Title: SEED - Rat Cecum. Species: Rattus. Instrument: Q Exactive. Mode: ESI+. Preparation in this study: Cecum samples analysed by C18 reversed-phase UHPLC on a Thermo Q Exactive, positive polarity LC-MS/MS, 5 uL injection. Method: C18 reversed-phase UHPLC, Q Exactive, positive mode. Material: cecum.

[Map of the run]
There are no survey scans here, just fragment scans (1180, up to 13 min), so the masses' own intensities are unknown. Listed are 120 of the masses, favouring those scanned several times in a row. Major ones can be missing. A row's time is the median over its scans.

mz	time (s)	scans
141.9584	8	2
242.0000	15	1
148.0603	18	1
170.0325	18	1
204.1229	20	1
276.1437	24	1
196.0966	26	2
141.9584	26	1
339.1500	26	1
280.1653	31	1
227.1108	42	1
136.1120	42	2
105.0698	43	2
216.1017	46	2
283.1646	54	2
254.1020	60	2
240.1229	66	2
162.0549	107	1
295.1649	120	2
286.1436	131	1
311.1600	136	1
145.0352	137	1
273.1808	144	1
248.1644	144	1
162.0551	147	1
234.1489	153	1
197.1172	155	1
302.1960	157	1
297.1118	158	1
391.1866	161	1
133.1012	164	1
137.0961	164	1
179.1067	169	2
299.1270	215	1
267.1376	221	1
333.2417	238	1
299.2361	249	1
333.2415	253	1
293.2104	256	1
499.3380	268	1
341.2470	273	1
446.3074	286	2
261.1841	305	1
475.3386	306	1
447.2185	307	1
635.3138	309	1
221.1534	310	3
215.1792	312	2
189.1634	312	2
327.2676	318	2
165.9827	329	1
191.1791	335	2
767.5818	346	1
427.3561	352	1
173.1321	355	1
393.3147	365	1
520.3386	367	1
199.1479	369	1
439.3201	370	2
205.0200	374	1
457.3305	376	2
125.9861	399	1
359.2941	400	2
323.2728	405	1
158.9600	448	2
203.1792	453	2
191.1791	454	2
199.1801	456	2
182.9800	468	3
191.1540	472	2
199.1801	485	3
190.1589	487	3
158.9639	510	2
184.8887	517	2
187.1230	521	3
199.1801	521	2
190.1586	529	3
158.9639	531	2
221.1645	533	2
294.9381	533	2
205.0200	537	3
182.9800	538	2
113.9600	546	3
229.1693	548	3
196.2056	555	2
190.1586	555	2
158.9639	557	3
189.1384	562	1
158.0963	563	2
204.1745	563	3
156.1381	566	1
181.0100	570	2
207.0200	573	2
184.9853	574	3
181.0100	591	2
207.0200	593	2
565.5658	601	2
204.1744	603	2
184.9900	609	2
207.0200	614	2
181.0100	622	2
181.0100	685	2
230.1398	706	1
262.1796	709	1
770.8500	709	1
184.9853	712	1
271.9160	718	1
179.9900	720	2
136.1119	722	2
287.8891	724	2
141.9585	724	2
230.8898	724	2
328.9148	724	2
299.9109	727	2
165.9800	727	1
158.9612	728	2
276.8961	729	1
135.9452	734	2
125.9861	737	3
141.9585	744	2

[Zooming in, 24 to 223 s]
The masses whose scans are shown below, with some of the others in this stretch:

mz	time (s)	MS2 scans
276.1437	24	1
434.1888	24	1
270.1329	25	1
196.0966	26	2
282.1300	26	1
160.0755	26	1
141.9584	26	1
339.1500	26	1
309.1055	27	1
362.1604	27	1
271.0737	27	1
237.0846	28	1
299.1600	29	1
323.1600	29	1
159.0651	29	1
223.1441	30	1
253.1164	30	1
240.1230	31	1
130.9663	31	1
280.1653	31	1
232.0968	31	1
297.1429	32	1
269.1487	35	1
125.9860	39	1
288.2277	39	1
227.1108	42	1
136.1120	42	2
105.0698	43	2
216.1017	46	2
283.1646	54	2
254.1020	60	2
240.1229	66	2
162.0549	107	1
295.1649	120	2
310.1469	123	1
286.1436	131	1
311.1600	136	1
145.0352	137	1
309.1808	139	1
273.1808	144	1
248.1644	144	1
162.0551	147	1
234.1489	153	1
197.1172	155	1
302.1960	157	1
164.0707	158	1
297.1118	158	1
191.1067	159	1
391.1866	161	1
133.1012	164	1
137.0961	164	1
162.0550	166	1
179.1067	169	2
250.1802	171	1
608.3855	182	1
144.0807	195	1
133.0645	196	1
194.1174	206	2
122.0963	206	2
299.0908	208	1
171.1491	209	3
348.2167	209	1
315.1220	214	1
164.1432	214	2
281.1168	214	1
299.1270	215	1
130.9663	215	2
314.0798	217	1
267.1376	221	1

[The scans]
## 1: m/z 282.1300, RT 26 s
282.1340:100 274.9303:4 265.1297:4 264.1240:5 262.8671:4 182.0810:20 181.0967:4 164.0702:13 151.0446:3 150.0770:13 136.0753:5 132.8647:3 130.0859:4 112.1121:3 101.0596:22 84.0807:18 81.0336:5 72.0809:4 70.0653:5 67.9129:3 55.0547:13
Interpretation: Low-mass fragments fit 150.0770 C6H8N5+, 130.0859 C6H12NO2+, 112.1121 C7H14N+, 101.0596 C5H9O2+, 84.0807 C5H10N+, 81.0336 C5H5O+, 72.0809 C4H10N+, 70.0653 C4H8N+, 55.0547 C4H7+.

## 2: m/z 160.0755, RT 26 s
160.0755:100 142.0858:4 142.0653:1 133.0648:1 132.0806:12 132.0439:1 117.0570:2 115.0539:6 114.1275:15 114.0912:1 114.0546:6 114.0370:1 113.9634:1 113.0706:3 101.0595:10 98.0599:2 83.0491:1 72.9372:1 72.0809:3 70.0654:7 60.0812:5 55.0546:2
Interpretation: Likely formula C10H9NO ([M+H]+, ion C10H10NO+).

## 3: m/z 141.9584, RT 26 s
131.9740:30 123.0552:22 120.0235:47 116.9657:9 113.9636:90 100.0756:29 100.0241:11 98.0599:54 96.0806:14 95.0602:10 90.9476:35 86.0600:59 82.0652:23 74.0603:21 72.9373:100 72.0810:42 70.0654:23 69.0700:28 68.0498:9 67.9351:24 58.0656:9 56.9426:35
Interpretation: Reads as iron adduct ion (FeC3H4NO2+). A better scan would help confirm this.

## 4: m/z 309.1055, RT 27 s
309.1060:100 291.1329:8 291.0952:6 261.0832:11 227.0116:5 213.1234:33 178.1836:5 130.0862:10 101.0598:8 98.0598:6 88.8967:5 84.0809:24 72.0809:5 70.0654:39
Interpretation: Ion formula probably C12H18N2NaO6+. Another ion of the same compound would help confirm this.
Peak formulas, by exact mass:
309.1060 = C12H18N2NaO6+ (precursor)
291.0952 = C12H16N2NaO5+ loss of H2O
213.1234 = C10H17N2O3+ loss of C2HNaO3
130.0862 = C6H12NO2+
101.0598 = C5H9O2+
98.0598 = C5H8NO+
84.0809 = C5H10N+
72.0809 = C4H10N+
70.0654 = C4H8N+

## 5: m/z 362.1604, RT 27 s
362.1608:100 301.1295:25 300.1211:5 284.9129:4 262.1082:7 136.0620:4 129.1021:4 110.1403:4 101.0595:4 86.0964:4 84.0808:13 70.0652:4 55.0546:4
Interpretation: Low-mass fragments fit 136.0620 C5H6N5+, 129.1021 C6H13N2O+, 101.0595 C5H9O2+, 86.0964 C5H12N+, 84.0808 C5H10N+, 70.0652 C4H8N+, 55.0546 C4H7+.

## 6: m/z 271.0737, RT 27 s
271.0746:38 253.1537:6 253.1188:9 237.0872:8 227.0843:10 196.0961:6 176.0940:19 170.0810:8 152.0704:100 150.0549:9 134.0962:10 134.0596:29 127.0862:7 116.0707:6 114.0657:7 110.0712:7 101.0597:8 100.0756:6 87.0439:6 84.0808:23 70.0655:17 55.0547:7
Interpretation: Ion formula probably C11H15N2O4S+.
Possible structures for C11H14N2O4S [M+H]+ (probability):
Cc1ncc(CO)c(C2NC(C(=O)O)CS2)c1O, p=33%
something else, p=67%
Peak formulas, by exact mass:
271.0746 = C11H15N2O4S+ (precursor)
237.0872 = C11H13N2O4+ loss of H2S
227.0843 = C10H15N2O2S+ loss of CO2
196.0961 = C10H14NO3+ loss of CHNOS
176.0940 = C10H12N2O+•
170.0810 = C8H12NO3+
152.0704 = C8H10NO2+
150.0549 = C8H8NO2+
134.0962 = C9H12N+
134.0596 = C8H8NO+
127.0862 = C6H11N2O+
116.0707 = C5H10NO2+
101.0597 = C5H9O2+
100.0756 = C5H10NO+
87.0439 = C4H7O2+
84.0808 = C5H10N+
70.0655 = C4H8N+
55.0547 = C4H7+

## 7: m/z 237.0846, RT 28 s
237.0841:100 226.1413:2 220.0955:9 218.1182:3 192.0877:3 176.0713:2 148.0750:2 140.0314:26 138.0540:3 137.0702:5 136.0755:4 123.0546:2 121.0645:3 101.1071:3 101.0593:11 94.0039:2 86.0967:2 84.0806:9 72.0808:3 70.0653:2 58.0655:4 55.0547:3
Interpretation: Ion formula probably C9H14N2NaO4+. Class: Carboxylic acids and derivatives.
Peak formulas, by exact mass:
237.0841 = C9H14N2NaO4+ (precursor)
148.0750 = C9H10NO+
140.0314 = C4H7NNaO3+ loss of C5H7NO
138.0540 = C7H8NO2+ loss of C2H6NNaO2
137.0702 = C7H9N2O+
136.0755 = C8H10NO+
123.0546 = C6H7N2O+
121.0645 = C8H9O+
101.1071 = C5H13N2+
101.0593 = C5H9O2+
86.0967 = C5H12N+
84.0806 = C5H10N+
72.0808 = C4H10N+
70.0653 = C4H8N+
58.0655 = C3H8N+
55.0547 = C4H7+

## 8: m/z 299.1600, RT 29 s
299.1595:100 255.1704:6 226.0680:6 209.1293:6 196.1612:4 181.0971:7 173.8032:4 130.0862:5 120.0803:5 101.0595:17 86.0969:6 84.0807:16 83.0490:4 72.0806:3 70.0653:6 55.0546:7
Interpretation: Ion formula probably C14H23N2O5+.
Peak formulas, by exact mass:
299.1595 = C14H23N2O5+ (precursor)
255.1704 = C13H23N2O3+ loss of CO2
209.1293 = C11H17N2O2+ loss of C3H6O3
181.0971 = C9H13N2O2+
130.0862 = C6H12NO2+
120.0803 = C8H10N+
101.0595 = C5H9O2+
86.0969 = C5H12N+
84.0807 = C5H10N+
83.0490 = C5H7O+
72.0806 = C4H10N+
70.0653 = C4H8N+
55.0546 = C4H7+

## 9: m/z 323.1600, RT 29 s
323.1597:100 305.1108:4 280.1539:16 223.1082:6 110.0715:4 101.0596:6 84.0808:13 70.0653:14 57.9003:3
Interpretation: Ion formula probably C16H23N2O5+. Another ion of the same compound would help confirm this.
Peak formulas, by exact mass:
323.1597 = C16H23N2O5+ (precursor)
280.1539 = C15H22NO4+ loss of HNCO
223.1082 = C11H15N2O3+
101.0596 = C5H9O2+
84.0808 = C5H10N+
70.0653 = C4H8N+

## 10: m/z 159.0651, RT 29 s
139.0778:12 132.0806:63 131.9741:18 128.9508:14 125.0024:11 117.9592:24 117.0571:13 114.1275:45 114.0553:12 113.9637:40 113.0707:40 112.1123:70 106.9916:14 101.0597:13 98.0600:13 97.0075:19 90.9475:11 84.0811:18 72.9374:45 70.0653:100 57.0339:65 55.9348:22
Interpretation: Low-mass fragments fit 114.0553 C5H8NO2+, 113.0707 C5H9N2O+, 101.0597 C5H9O2+, 98.0600 C5H8NO+, 57.0339 C3H5O+.

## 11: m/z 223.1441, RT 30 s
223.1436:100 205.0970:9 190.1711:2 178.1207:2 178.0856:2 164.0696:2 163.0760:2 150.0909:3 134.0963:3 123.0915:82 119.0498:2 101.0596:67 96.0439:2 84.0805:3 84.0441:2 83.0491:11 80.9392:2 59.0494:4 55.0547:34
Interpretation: Ion formula probably C12H19N2O2+.
Peak formulas, by exact mass:
223.1436 = C12H19N2O2+ (precursor)
123.0915 = C7H11N2+
101.0596 = C5H9O2+
83.0491 = C5H7O+
59.0494 = C3H7O+
55.0547 = C4H7+

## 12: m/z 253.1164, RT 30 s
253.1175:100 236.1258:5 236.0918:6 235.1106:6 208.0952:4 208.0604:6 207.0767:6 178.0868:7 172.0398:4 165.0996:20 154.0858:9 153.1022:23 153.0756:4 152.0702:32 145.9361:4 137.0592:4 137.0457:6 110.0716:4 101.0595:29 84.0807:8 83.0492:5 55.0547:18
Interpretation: Losses from the precursor: CH3NO to 208.0952. Low-mass fragments fit 154.0858 C8H12NO2+, 153.1022 C8H13N2O+, 152.0702 C8H10NO2+, 110.0716 C5H8N3+, 101.0595 C5H9O2+, 84.0807 C5H10N+, 83.0492 C5H7O+, 55.0547 C4H7+.

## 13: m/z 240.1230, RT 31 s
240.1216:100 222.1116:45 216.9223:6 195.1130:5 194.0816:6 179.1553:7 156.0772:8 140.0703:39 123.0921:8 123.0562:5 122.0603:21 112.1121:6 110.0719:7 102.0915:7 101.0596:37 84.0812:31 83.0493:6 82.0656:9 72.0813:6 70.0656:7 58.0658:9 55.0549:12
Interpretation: The ion is C12H18NO4+. A better scan would help confirm this.
Peak formulas, by exact mass:
240.1216 = C12H18NO4+ (precursor)
222.1116 = C12H16NO3+ loss of H2O
194.0816 = C10H12NO3+ loss of C2H6O
140.0703 = C7H10NO2+
122.0603 = C7H8NO+
112.1121 = C7H14N+
102.0915 = C5H12NO+
101.0596 = C5H9O2+
84.0812 = C5H10N+
83.0493 = C5H7O+
82.0656 = C5H8N+
72.0813 = C4H10N+
70.0656 = C4H8N+
58.0658 = C3H8N+
55.0549 = C4H7+

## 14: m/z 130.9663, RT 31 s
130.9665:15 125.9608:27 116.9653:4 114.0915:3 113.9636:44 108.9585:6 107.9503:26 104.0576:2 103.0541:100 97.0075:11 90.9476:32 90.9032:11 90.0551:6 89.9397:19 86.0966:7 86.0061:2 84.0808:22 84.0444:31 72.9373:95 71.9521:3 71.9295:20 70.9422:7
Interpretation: Reads as iron adduct ion (FeC2H5NO2+).

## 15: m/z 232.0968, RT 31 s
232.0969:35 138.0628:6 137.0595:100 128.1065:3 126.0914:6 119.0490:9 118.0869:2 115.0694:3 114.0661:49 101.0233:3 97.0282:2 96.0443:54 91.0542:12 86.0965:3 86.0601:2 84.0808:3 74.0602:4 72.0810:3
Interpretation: Ion formula probably C13H14NO3+.
Possible structures for C13H14NO3 [M]+ (probability):
Oc1ccc[n+](CCc2ccc(O)c(O)c2)c1 (in silico), p=18%
something else, p=82%
Peak formulas, by exact mass:
232.0969 = C13H14NO3+ (precursor)
137.0595 = C8H9O2+ loss of C5H5NO
119.0490 = C8H7O+
96.0443 = C5H6NO+
91.0542 = C7H7+

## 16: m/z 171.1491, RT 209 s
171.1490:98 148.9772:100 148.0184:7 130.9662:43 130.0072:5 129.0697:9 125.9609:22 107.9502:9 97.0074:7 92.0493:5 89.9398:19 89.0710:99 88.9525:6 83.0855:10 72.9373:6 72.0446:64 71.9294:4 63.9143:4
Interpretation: Ion formula probably C9H19N2O+.

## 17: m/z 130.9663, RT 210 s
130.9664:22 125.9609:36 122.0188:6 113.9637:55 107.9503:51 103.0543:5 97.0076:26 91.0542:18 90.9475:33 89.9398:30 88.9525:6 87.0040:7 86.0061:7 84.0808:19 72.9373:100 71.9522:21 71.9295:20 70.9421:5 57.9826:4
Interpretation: Reads as inorganic or metal-containing ion.

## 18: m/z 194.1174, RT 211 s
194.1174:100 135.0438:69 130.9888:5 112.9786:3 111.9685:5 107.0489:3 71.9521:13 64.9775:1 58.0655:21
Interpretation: Likely formula C11H16NO2 ([M]+, ion C11H16NO2+).
Possible structures for C11H16NO2 [M]+ (probability):
(4-carboxyphenyl)methyl-trimethylazanium, C[N+](C)(C)Cc1ccc(C(=O)O)cc1, p=48%
(3-carboxyphenyl)methyl-trimethylazanium, C[N+](C)(C)Cc1cccc(C(=O)O)c1, p=3%
something else, p=49%
Peak formulas, by exact mass:
194.1174 = C11H16NO2+ (precursor)
135.0438 = C8H7O2+ loss of C3H9N
107.0489 = C7H7O+ loss of C4H9NO
58.0655 = C3H8N+

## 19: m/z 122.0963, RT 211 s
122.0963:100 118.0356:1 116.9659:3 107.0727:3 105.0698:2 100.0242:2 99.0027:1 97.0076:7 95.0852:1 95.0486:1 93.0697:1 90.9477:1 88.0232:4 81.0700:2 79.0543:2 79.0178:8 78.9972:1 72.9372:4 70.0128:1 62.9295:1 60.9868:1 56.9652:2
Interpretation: The ion is C8H12N+. A better scan would help confirm this.

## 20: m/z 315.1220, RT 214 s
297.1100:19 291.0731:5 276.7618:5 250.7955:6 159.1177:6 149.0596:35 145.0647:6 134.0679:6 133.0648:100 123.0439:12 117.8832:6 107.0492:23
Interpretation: Likely formula C18H18O5 ([M+H]+, ion C18H19O5+). Class: Furanoid lignans.
Possible structures for C18H18O5 [M+H]+ (probability):
5-Hydroxyenterolactone, O=C1OCC(Cc2cccc(O)c2)C1Cc1cc(O)cc(O)c1, p=26%
4'-Hydroxyenterolactone, O=C1OCC(Cc2ccc(O)c(O)c2)C1Cc1cccc(O)c1, p=10%
4-Hydroxyenterolactone, O=C1OCC(Cc2cccc(O)c2)C1Cc1ccc(O)c(O)c1, p=8%
6'-Hydroxyenterolactone, O=C1OCC(Cc2cc(O)ccc2O)C1Cc1cccc(O)c1, p=4%
6-Hydroxyenterolactone, O=C1OCC(Cc2cccc(O)c2)C1Cc1cc(O)ccc1O, p=4%
something else, p=48%
Peak formulas, by exact mass:
159.1177 = C12H15+
149.0596 = C9H9O2+
145.0647 = C10H9O+
133.0648 = C9H9O+
123.0439 = C7H7O2+
107.0492 = C7H7O+

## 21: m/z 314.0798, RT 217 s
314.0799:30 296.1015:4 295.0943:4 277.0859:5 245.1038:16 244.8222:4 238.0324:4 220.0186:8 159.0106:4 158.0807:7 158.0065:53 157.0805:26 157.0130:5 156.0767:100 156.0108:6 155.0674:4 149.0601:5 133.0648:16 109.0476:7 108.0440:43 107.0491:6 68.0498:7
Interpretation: Low-mass fragments fit 158.0807 C7H12NO3+, 156.0767 C6H10N3O2+, 108.0440 C6H6NO+, 107.0491 C7H7O+, 68.0498 C4H6N+.

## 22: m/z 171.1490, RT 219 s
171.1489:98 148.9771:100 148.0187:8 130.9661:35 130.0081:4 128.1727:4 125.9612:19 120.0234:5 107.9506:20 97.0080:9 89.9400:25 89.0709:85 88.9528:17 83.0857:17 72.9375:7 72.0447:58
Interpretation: Ion formula probably C9H19N2O+.

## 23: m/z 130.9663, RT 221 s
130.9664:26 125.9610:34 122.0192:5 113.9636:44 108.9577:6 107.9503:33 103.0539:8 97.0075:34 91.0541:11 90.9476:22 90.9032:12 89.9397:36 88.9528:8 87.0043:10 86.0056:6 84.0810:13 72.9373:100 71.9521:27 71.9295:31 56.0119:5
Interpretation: Reads as inorganic or metal-containing ion.

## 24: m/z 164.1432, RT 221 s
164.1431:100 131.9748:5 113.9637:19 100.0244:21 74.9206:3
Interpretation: The ion is C11H18N+. A better scan would help confirm this.

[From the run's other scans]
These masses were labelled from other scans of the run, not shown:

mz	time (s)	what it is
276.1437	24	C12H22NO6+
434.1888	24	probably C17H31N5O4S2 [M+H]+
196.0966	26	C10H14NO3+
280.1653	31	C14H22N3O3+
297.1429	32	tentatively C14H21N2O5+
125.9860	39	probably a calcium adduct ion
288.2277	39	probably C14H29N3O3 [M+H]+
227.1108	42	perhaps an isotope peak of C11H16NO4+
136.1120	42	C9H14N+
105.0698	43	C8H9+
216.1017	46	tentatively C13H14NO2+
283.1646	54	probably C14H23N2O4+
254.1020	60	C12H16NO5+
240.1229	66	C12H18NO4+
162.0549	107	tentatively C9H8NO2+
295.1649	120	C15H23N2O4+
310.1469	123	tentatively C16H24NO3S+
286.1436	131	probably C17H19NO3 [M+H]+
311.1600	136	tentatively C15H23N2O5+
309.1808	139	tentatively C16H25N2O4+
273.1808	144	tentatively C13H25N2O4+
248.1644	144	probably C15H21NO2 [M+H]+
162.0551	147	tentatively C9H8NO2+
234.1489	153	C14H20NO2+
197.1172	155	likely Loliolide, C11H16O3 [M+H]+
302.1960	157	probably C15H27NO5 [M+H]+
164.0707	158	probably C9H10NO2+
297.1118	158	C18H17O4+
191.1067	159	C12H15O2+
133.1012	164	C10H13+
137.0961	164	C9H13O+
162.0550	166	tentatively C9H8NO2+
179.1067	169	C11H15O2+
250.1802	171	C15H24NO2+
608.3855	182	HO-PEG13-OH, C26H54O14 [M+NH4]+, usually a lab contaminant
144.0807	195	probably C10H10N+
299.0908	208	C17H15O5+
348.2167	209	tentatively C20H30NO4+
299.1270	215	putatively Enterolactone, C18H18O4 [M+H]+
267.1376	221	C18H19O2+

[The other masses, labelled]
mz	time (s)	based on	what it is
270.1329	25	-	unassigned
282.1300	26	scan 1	unassigned
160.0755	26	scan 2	probably C10H9NO [M+H]+
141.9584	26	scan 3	probably an iron adduct ion
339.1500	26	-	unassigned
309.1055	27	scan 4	tentatively C12H18N2NaO6+
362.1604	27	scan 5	unassigned
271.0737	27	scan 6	tentatively C11H15N2O4S+
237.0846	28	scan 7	tentatively C9H14N2NaO4+
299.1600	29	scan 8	tentatively C14H23N2O5+
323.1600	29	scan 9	tentatively C16H23N2O5+
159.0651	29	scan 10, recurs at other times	unassigned (perhaps background, or a peak's tail)
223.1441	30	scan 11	tentatively C12H19N2O2+
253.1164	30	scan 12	unassigned
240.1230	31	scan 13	probably C12H18NO4+
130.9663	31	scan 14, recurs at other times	probably an iron adduct ion (perhaps background, or a peak's tail)
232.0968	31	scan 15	tentatively C13H14NO3+
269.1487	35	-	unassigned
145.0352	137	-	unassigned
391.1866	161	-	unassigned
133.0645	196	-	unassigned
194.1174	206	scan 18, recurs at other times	probably C11H16NO2 [M]+ (perhaps background, or a peak's tail)
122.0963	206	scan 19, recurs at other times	probably C8H12N+ (perhaps background, or a peak's tail)
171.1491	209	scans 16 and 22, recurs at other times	tentatively C9H19N2O+ (perhaps background, or a peak's tail)
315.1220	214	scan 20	probably C18H18O5 [M+H]+
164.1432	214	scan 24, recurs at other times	probably C11H18N+ (perhaps background, or a peak's tail)
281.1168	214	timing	probably [M+H-H2O]+ of the molecule that gives 299.1270 (putatively Enterolactone)
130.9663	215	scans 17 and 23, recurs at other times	probably an inorganic or metal-containing ion (perhaps background, or a peak's tail)
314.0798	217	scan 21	unassigned

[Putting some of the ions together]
- At 215 s, 2 masses probably come from one molecule, putatively Enterolactone (C18H18O4): 299.1270 [M+H]+ and 281.1168 [M+H-H2O]+.